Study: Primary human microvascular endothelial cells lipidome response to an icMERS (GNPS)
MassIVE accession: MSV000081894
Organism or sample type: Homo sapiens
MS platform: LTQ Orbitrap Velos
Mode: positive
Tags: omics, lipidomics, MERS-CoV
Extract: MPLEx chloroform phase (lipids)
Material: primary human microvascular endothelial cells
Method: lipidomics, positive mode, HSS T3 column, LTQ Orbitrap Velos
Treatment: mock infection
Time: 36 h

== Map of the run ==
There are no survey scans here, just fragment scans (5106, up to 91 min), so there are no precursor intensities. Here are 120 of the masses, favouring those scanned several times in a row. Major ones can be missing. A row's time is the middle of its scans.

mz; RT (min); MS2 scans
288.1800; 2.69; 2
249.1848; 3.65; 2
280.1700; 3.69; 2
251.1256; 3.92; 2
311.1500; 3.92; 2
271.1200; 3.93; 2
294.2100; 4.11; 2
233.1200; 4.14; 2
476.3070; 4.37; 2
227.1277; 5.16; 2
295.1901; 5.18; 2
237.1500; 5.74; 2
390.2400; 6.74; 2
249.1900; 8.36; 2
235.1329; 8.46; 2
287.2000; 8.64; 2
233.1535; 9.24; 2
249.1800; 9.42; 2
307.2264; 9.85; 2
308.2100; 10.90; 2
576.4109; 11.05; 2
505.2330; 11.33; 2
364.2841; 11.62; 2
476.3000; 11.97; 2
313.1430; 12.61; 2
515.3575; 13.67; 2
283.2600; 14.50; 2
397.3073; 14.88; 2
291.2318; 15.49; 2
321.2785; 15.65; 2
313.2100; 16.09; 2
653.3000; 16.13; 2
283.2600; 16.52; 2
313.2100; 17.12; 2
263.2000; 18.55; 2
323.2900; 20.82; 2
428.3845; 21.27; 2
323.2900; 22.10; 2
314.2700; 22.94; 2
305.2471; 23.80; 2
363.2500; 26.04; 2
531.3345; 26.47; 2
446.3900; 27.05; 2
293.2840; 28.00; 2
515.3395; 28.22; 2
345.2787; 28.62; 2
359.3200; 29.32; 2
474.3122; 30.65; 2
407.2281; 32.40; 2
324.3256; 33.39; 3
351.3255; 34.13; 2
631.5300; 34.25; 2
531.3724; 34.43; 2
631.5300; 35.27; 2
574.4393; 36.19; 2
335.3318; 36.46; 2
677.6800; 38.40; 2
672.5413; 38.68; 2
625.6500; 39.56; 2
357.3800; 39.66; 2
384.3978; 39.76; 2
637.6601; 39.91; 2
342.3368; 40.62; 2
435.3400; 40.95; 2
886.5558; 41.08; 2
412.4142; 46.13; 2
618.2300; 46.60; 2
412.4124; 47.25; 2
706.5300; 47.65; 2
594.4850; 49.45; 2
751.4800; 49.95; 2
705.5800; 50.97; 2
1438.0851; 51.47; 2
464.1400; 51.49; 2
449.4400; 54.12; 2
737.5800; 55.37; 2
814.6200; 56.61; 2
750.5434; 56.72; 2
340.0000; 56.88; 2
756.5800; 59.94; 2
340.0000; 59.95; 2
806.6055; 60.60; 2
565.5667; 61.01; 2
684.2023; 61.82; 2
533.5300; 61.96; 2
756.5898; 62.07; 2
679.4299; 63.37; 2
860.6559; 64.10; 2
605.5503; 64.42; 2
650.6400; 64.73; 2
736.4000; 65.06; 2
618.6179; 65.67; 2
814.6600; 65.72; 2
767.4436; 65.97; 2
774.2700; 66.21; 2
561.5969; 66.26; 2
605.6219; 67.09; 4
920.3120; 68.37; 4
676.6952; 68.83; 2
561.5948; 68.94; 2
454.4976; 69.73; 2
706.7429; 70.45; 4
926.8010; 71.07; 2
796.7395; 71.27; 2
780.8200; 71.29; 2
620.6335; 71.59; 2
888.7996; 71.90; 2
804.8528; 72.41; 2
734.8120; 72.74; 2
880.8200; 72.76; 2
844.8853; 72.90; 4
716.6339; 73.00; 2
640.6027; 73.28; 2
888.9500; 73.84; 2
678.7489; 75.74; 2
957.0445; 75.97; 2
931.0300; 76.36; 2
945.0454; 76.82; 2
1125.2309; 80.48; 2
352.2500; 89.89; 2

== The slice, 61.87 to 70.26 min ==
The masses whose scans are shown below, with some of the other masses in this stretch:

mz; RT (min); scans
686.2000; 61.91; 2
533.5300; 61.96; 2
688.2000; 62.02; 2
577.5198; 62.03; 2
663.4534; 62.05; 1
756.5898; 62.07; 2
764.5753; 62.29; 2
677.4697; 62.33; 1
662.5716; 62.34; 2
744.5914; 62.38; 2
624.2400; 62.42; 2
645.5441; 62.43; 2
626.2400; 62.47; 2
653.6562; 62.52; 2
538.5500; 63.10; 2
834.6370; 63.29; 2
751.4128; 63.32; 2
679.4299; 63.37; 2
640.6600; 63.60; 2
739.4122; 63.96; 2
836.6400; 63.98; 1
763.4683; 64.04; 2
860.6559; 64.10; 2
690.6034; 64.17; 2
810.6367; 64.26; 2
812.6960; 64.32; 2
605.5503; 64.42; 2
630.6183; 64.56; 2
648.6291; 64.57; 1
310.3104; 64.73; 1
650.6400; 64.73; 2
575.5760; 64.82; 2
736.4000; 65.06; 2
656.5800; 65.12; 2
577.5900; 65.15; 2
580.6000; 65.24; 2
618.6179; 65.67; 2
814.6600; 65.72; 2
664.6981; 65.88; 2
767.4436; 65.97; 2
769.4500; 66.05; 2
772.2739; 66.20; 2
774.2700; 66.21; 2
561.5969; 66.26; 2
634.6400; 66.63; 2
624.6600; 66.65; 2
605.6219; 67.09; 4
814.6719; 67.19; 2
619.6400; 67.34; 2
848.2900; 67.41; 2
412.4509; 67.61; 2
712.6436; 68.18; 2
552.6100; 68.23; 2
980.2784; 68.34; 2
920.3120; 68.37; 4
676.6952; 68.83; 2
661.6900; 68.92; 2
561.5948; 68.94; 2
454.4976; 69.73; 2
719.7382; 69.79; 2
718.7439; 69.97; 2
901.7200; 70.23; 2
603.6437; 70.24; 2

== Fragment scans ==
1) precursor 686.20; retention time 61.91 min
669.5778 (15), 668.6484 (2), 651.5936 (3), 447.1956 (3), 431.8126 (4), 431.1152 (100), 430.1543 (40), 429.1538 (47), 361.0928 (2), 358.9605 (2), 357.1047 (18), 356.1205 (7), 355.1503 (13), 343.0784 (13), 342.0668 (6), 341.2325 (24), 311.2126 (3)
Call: Reads as siloxane background ion. A better scan would help confirm this.

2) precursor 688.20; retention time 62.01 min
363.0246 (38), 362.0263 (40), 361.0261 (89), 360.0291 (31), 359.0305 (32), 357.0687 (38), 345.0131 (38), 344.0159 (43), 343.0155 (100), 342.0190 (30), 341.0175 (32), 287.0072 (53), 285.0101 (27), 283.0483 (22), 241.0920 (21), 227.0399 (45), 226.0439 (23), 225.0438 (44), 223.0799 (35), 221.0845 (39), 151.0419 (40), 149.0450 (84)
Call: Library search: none. No formula scored well.

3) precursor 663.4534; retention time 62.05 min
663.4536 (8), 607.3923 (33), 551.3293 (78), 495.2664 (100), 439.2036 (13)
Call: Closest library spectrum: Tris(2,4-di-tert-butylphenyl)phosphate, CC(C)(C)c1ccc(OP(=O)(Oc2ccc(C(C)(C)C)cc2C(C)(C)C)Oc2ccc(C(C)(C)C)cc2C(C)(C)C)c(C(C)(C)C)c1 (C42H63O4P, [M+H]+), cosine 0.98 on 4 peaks; too weak to name it. No formula scored well.

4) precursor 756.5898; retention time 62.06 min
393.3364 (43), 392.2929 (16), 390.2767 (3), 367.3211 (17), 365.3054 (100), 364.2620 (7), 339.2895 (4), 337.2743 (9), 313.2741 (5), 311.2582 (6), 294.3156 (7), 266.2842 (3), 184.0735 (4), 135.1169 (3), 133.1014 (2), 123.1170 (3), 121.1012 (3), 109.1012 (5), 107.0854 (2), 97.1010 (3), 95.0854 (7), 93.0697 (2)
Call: C43H82NO7P, seen as [M+H]+: PE O-38:3. Sum composition; the individual chains are not resolved.
Peak assignments:
m/z 93.0697 C7H9+
m/z 95.0854 C7H11+
m/z 97.1010 C7H13+
m/z 107.0854 C8H11+
m/z 109.1012 C8H13+
m/z 121.1012 C9H13+
m/z 123.1170 C9H15+
m/z 133.1014 C10H13+
m/z 135.1169 C10H15+
m/z 294.3156 C20H40N+
m/z 337.2743 C21H37O3+
m/z 339.2895 C21H39O3+
m/z 365.3054 C23H41O3+
m/z 367.3211 C23H43O3+
m/z 390.2767 C20H41NO4P+
m/z 393.3364 C25H45O3+

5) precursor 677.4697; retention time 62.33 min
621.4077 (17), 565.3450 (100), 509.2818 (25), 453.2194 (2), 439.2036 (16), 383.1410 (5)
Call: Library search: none. No formula scored well.

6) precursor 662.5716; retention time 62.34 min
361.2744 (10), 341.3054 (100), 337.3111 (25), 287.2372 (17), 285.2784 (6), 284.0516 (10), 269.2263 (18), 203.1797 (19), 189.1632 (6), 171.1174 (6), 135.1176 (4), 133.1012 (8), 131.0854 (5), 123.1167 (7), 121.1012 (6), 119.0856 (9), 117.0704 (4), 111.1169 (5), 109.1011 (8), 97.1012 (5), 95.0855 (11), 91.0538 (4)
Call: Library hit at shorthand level: DG 18:0_20:4 | C41H72O5 | [M+NH4]+. Chain lengths come from the fragments; sn-positions and double-bond positions are open.
Peak assignments:
m/z 91.0538 C7H7+
m/z 95.0855 C7H11+
m/z 97.1012 C7H13+
m/z 109.1011 C8H13+
m/z 111.1169 C8H15+
m/z 117.0704 C9H9+
m/z 119.0856 C9H11+
m/z 121.1012 C9H13+
m/z 123.1167 C9H15+
m/z 131.0854 C10H11+
m/z 133.1012 C10H13+
m/z 135.1176 C10H15+
m/z 171.1174 C13H15+
m/z 189.1632 C14H21+
m/z 203.1797 C15H23+
m/z 269.2263 C20H29+
m/z 285.2784 C18H37O2+
m/z 287.2372 C20H31O+
m/z 341.3054 C21H41O3+
m/z 361.2744 C23H37O3+

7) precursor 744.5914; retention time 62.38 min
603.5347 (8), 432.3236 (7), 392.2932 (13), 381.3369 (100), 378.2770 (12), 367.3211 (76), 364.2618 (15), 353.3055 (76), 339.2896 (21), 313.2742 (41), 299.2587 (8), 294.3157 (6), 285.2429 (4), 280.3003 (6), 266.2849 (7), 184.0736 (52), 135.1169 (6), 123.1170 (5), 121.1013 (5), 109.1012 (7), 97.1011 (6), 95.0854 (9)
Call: ether phosphatidylcholine; PC O-34:2; C42H82NO7P; [M+H]+. Sum composition; the individual chains are not resolved.
Peak assignments:
m/z 95.0854 C7H11+
m/z 97.1011 C7H13+
m/z 109.1012 C8H13+
m/z 121.1013 C9H13+
m/z 123.1170 C9H15+
m/z 135.1169 C10H15+
m/z 184.0736 C5H15NO4P+
m/z 266.2849 C18H36N+
m/z 280.3003 C19H38N+
m/z 285.2429 C17H33O3+
m/z 294.3157 C20H40N+
m/z 299.2587 C18H35O3+
m/z 313.2742 C19H37O3+
m/z 339.2896 C21H39O3+
m/z 353.3055 C22H41O3+
m/z 367.3211 C23H43O3+
m/z 378.2770 C19H41NO4P+
m/z 381.3369 C24H45O3+
m/z 432.3236 C23H47NO4P+
m/z 603.5347 C39H71O4+

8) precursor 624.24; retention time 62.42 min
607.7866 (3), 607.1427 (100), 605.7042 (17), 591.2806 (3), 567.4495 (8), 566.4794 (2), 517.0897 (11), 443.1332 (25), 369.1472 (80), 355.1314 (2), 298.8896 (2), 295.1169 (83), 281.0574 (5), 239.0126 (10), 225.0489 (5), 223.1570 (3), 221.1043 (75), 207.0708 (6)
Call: Reads as siloxane background ion. A better scan would help confirm this.

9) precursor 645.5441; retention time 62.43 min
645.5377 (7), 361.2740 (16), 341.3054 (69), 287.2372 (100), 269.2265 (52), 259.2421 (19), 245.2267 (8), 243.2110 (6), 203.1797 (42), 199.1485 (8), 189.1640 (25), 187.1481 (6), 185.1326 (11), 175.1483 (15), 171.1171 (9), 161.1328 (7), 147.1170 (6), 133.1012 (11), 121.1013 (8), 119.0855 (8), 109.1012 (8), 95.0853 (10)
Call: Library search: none. No formula scored well. Small ions: 171.1171 C13H15+, 161.1328 C12H17+, 147.1170 C11H15+, 133.1012 C10H13+, 121.1013 C9H13+, 119.0855 C9H11+, 109.1012 C8H13+, 95.0853 C7H11+.

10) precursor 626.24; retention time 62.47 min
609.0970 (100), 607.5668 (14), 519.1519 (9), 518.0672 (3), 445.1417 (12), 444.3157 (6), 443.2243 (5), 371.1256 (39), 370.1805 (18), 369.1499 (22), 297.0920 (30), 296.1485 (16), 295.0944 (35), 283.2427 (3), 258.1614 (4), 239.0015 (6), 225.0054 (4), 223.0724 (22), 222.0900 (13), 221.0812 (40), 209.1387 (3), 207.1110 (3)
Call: Reads as siloxane background ion. A better scan would help confirm this.

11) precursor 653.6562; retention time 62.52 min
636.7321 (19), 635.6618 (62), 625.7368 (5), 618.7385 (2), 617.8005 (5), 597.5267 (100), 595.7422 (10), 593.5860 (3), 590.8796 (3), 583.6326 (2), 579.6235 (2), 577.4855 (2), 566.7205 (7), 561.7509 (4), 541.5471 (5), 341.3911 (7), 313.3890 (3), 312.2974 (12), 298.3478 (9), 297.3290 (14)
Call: Reads as inorganic or metal-containing ion.

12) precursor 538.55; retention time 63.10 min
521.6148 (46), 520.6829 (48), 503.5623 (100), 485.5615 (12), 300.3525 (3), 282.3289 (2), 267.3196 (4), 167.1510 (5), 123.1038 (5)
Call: Reads as inorganic or metal-containing ion.

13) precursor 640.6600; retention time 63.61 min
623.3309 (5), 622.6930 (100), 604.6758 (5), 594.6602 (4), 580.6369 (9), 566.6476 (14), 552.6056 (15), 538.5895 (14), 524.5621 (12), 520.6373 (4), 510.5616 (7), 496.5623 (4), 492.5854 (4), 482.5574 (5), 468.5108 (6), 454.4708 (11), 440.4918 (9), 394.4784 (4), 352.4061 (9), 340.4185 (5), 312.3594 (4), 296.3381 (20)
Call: Reads as inorganic or metal-containing ion.

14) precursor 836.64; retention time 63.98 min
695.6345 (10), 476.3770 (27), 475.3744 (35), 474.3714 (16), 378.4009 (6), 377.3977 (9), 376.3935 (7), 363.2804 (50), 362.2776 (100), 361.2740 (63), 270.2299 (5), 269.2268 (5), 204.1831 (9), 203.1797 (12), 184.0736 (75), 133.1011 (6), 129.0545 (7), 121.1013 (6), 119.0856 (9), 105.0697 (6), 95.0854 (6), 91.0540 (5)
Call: Ion formula probably C49H89NO7P+. The selected precursor is its M+2 isotope peak.

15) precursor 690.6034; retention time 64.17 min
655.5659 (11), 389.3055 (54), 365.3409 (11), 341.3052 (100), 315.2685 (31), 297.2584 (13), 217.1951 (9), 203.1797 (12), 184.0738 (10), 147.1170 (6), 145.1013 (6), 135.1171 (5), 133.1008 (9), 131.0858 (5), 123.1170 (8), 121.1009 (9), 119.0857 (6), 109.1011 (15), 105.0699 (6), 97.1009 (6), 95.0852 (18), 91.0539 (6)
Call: Level 3: DG 18:0_22:4 | C43H76O5 | [M+NH4]+.
Peak assignments:
m/z 91.0539 C7H7+
m/z 95.0852 C7H11+
m/z 97.1009 C7H13+
m/z 105.0699 C8H9+
m/z 109.1011 C8H13+
m/z 119.0857 C9H11+
m/z 121.1009 C9H13+
m/z 123.1170 C9H15+
m/z 131.0858 C10H11+
m/z 133.1008 C10H13+
m/z 135.1171 C10H15+
m/z 145.1013 C11H13+
m/z 147.1170 C11H15+
m/z 203.1797 C15H23+
m/z 217.1951 C16H25+
m/z 297.2584 C22H33+
m/z 315.2685 C22H35O+
m/z 341.3052 C21H41O3+
m/z 365.3409 C24H45O2+
m/z 389.3055 C25H41O3+
m/z 655.5659 C43H75O4+ (loss of H2O + NH3)

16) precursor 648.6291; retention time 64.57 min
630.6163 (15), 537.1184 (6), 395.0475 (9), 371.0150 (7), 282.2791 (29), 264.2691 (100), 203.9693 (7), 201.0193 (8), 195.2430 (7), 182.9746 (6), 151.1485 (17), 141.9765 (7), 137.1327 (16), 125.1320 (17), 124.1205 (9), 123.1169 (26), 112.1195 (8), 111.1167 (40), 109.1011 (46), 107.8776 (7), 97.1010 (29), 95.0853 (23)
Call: Cer 18:1;O2/24:1, C42H81NO3, [M+H]+; ceramide by its class-specific fragments. Double-bond positions are not determined.
Peak assignments:
m/z 95.0853 C7H11+
m/z 97.1010 C7H13+
m/z 109.1011 C8H13+
m/z 111.1167 C8H15+
m/z 123.1169 C9H15+
m/z 125.1320 C9H17+
m/z 137.1327 C10H17+
m/z 151.1485 C11H19+
m/z 264.2691 C18H34N+
m/z 282.2791 C18H36NO+
m/z 630.6163 C42H80NO2+ (loss of H2O)

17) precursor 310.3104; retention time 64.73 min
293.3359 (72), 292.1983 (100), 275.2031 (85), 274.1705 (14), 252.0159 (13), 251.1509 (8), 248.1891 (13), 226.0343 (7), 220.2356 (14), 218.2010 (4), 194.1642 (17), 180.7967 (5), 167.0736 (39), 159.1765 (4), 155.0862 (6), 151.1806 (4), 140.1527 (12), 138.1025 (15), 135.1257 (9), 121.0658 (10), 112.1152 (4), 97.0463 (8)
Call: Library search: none. No formula scored well.

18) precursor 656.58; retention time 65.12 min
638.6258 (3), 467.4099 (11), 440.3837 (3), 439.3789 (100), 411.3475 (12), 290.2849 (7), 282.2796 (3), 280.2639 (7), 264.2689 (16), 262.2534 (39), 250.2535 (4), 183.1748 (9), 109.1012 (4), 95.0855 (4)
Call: The ion is best explained as C39H78NO6+.
Peak assignments:
m/z 109.1012 C8H13+
m/z 183.1748 C12H23O+
m/z 250.2535 C17H32N+
m/z 262.2534 C18H32N+
m/z 264.2689 C18H34N+
m/z 280.2639 C18H34NO+
m/z 290.2849 C20H36N+
m/z 411.3475 C25H47O4+
m/z 439.3789 C27H51O4+
m/z 467.4099 C29H55O4+ (loss of C10H23NO2)

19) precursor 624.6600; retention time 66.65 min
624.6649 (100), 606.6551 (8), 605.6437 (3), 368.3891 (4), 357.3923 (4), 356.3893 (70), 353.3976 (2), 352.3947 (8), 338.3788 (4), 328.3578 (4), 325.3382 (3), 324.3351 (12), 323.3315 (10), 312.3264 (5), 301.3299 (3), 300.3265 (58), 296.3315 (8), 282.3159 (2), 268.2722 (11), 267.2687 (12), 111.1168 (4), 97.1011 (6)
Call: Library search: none. No formula scored well. Small ions: 111.1168 C8H15+, 97.1011 C7H13+.

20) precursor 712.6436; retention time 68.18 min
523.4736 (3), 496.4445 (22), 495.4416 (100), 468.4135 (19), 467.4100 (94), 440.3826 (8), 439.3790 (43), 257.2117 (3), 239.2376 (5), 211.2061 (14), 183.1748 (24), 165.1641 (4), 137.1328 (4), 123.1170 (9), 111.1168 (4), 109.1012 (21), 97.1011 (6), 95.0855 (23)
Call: Level 3: TG 40:0 | C43H82O6 | [M+NH4]+.
Peak assignments:
m/z 95.0855 C7H11+
m/z 97.1011 C7H13+
m/z 109.1012 C8H13+
m/z 123.1170 C9H15+
m/z 137.1328 C10H17+
m/z 183.1748 C12H23O+
m/z 211.2061 C14H27O+
m/z 239.2376 C16H31O+
m/z 439.3790 C27H51O4+
m/z 467.4100 C29H55O4+
m/z 495.4416 C31H59O4+

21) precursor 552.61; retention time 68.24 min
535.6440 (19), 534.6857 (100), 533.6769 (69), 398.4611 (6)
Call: Reads as inorganic or metal-containing ion.

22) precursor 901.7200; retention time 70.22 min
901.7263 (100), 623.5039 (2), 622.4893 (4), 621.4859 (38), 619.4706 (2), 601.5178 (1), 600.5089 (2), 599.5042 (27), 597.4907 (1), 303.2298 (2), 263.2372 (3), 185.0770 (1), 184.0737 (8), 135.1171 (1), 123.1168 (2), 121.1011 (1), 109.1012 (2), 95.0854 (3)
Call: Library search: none. No formula scored well. Small ions: 109.1012 C8H13+, 95.0854 C7H11+.

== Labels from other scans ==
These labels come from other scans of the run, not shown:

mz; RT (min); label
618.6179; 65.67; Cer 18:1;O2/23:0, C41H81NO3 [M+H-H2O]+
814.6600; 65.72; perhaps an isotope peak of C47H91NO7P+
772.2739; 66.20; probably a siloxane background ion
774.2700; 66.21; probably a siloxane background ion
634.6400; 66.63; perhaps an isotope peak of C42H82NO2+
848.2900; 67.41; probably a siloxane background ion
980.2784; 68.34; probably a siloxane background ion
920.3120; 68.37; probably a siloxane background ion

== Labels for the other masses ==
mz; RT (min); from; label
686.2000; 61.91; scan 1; probably a siloxane background ion
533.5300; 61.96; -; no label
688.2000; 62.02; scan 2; no label
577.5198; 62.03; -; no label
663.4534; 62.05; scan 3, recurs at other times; no label (perhaps background, or a peak's tail)
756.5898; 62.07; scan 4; putatively PE O-38:3, C43H82NO7P [M+H]+
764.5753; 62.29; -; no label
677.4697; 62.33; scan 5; no label
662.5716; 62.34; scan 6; putatively DG 18:0_20:4, C41H72O5 [M+NH4]+
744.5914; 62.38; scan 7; PC O-34:2, C42H82NO7P [M+H]+
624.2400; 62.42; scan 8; probably a siloxane background ion
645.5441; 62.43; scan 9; no label
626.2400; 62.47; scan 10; probably a siloxane background ion
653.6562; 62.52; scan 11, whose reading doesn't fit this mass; no label
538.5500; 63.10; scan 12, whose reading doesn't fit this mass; no label
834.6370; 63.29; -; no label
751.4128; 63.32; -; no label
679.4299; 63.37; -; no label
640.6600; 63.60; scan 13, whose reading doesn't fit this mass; no label
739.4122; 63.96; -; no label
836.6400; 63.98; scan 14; perhaps an isotope peak of C49H89NO7P+
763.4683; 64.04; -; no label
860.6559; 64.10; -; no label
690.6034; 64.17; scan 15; DG 18:0_22:4, C43H76O5 [M+NH4]+
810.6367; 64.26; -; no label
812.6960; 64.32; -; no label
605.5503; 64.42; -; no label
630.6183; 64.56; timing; probably [M+H-H2O]+ of the molecule that gives 648.6291 (Cer 18:1;O2/24:1)
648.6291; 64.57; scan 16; Cer 18:1;O2/24:1, C42H81NO3 [M+H]+
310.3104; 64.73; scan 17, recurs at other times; no label (perhaps background, or a peak's tail)
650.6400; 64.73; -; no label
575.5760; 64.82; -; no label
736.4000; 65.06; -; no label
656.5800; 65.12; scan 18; C39H78NO6+
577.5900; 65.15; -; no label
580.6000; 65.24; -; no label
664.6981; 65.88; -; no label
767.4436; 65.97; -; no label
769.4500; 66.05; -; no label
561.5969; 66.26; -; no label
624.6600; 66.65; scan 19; no label
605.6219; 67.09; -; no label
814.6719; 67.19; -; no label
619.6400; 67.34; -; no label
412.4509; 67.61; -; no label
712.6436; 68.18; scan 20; TG 40:0, C43H82O6 [M+NH4]+
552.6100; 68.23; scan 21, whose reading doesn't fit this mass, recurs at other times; no label (perhaps background, or a peak's tail)
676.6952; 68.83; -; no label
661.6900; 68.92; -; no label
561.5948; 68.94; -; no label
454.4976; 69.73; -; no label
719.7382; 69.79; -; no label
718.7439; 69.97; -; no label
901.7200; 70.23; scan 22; no label
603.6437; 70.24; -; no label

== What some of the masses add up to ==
- At 64.57 min, 2 masses probably come from one molecule, Cer 18:1;O2/24:1 (C42H81NO3): 648.6291 [M+H]+ and 630.6183 [M+H-H2O]+.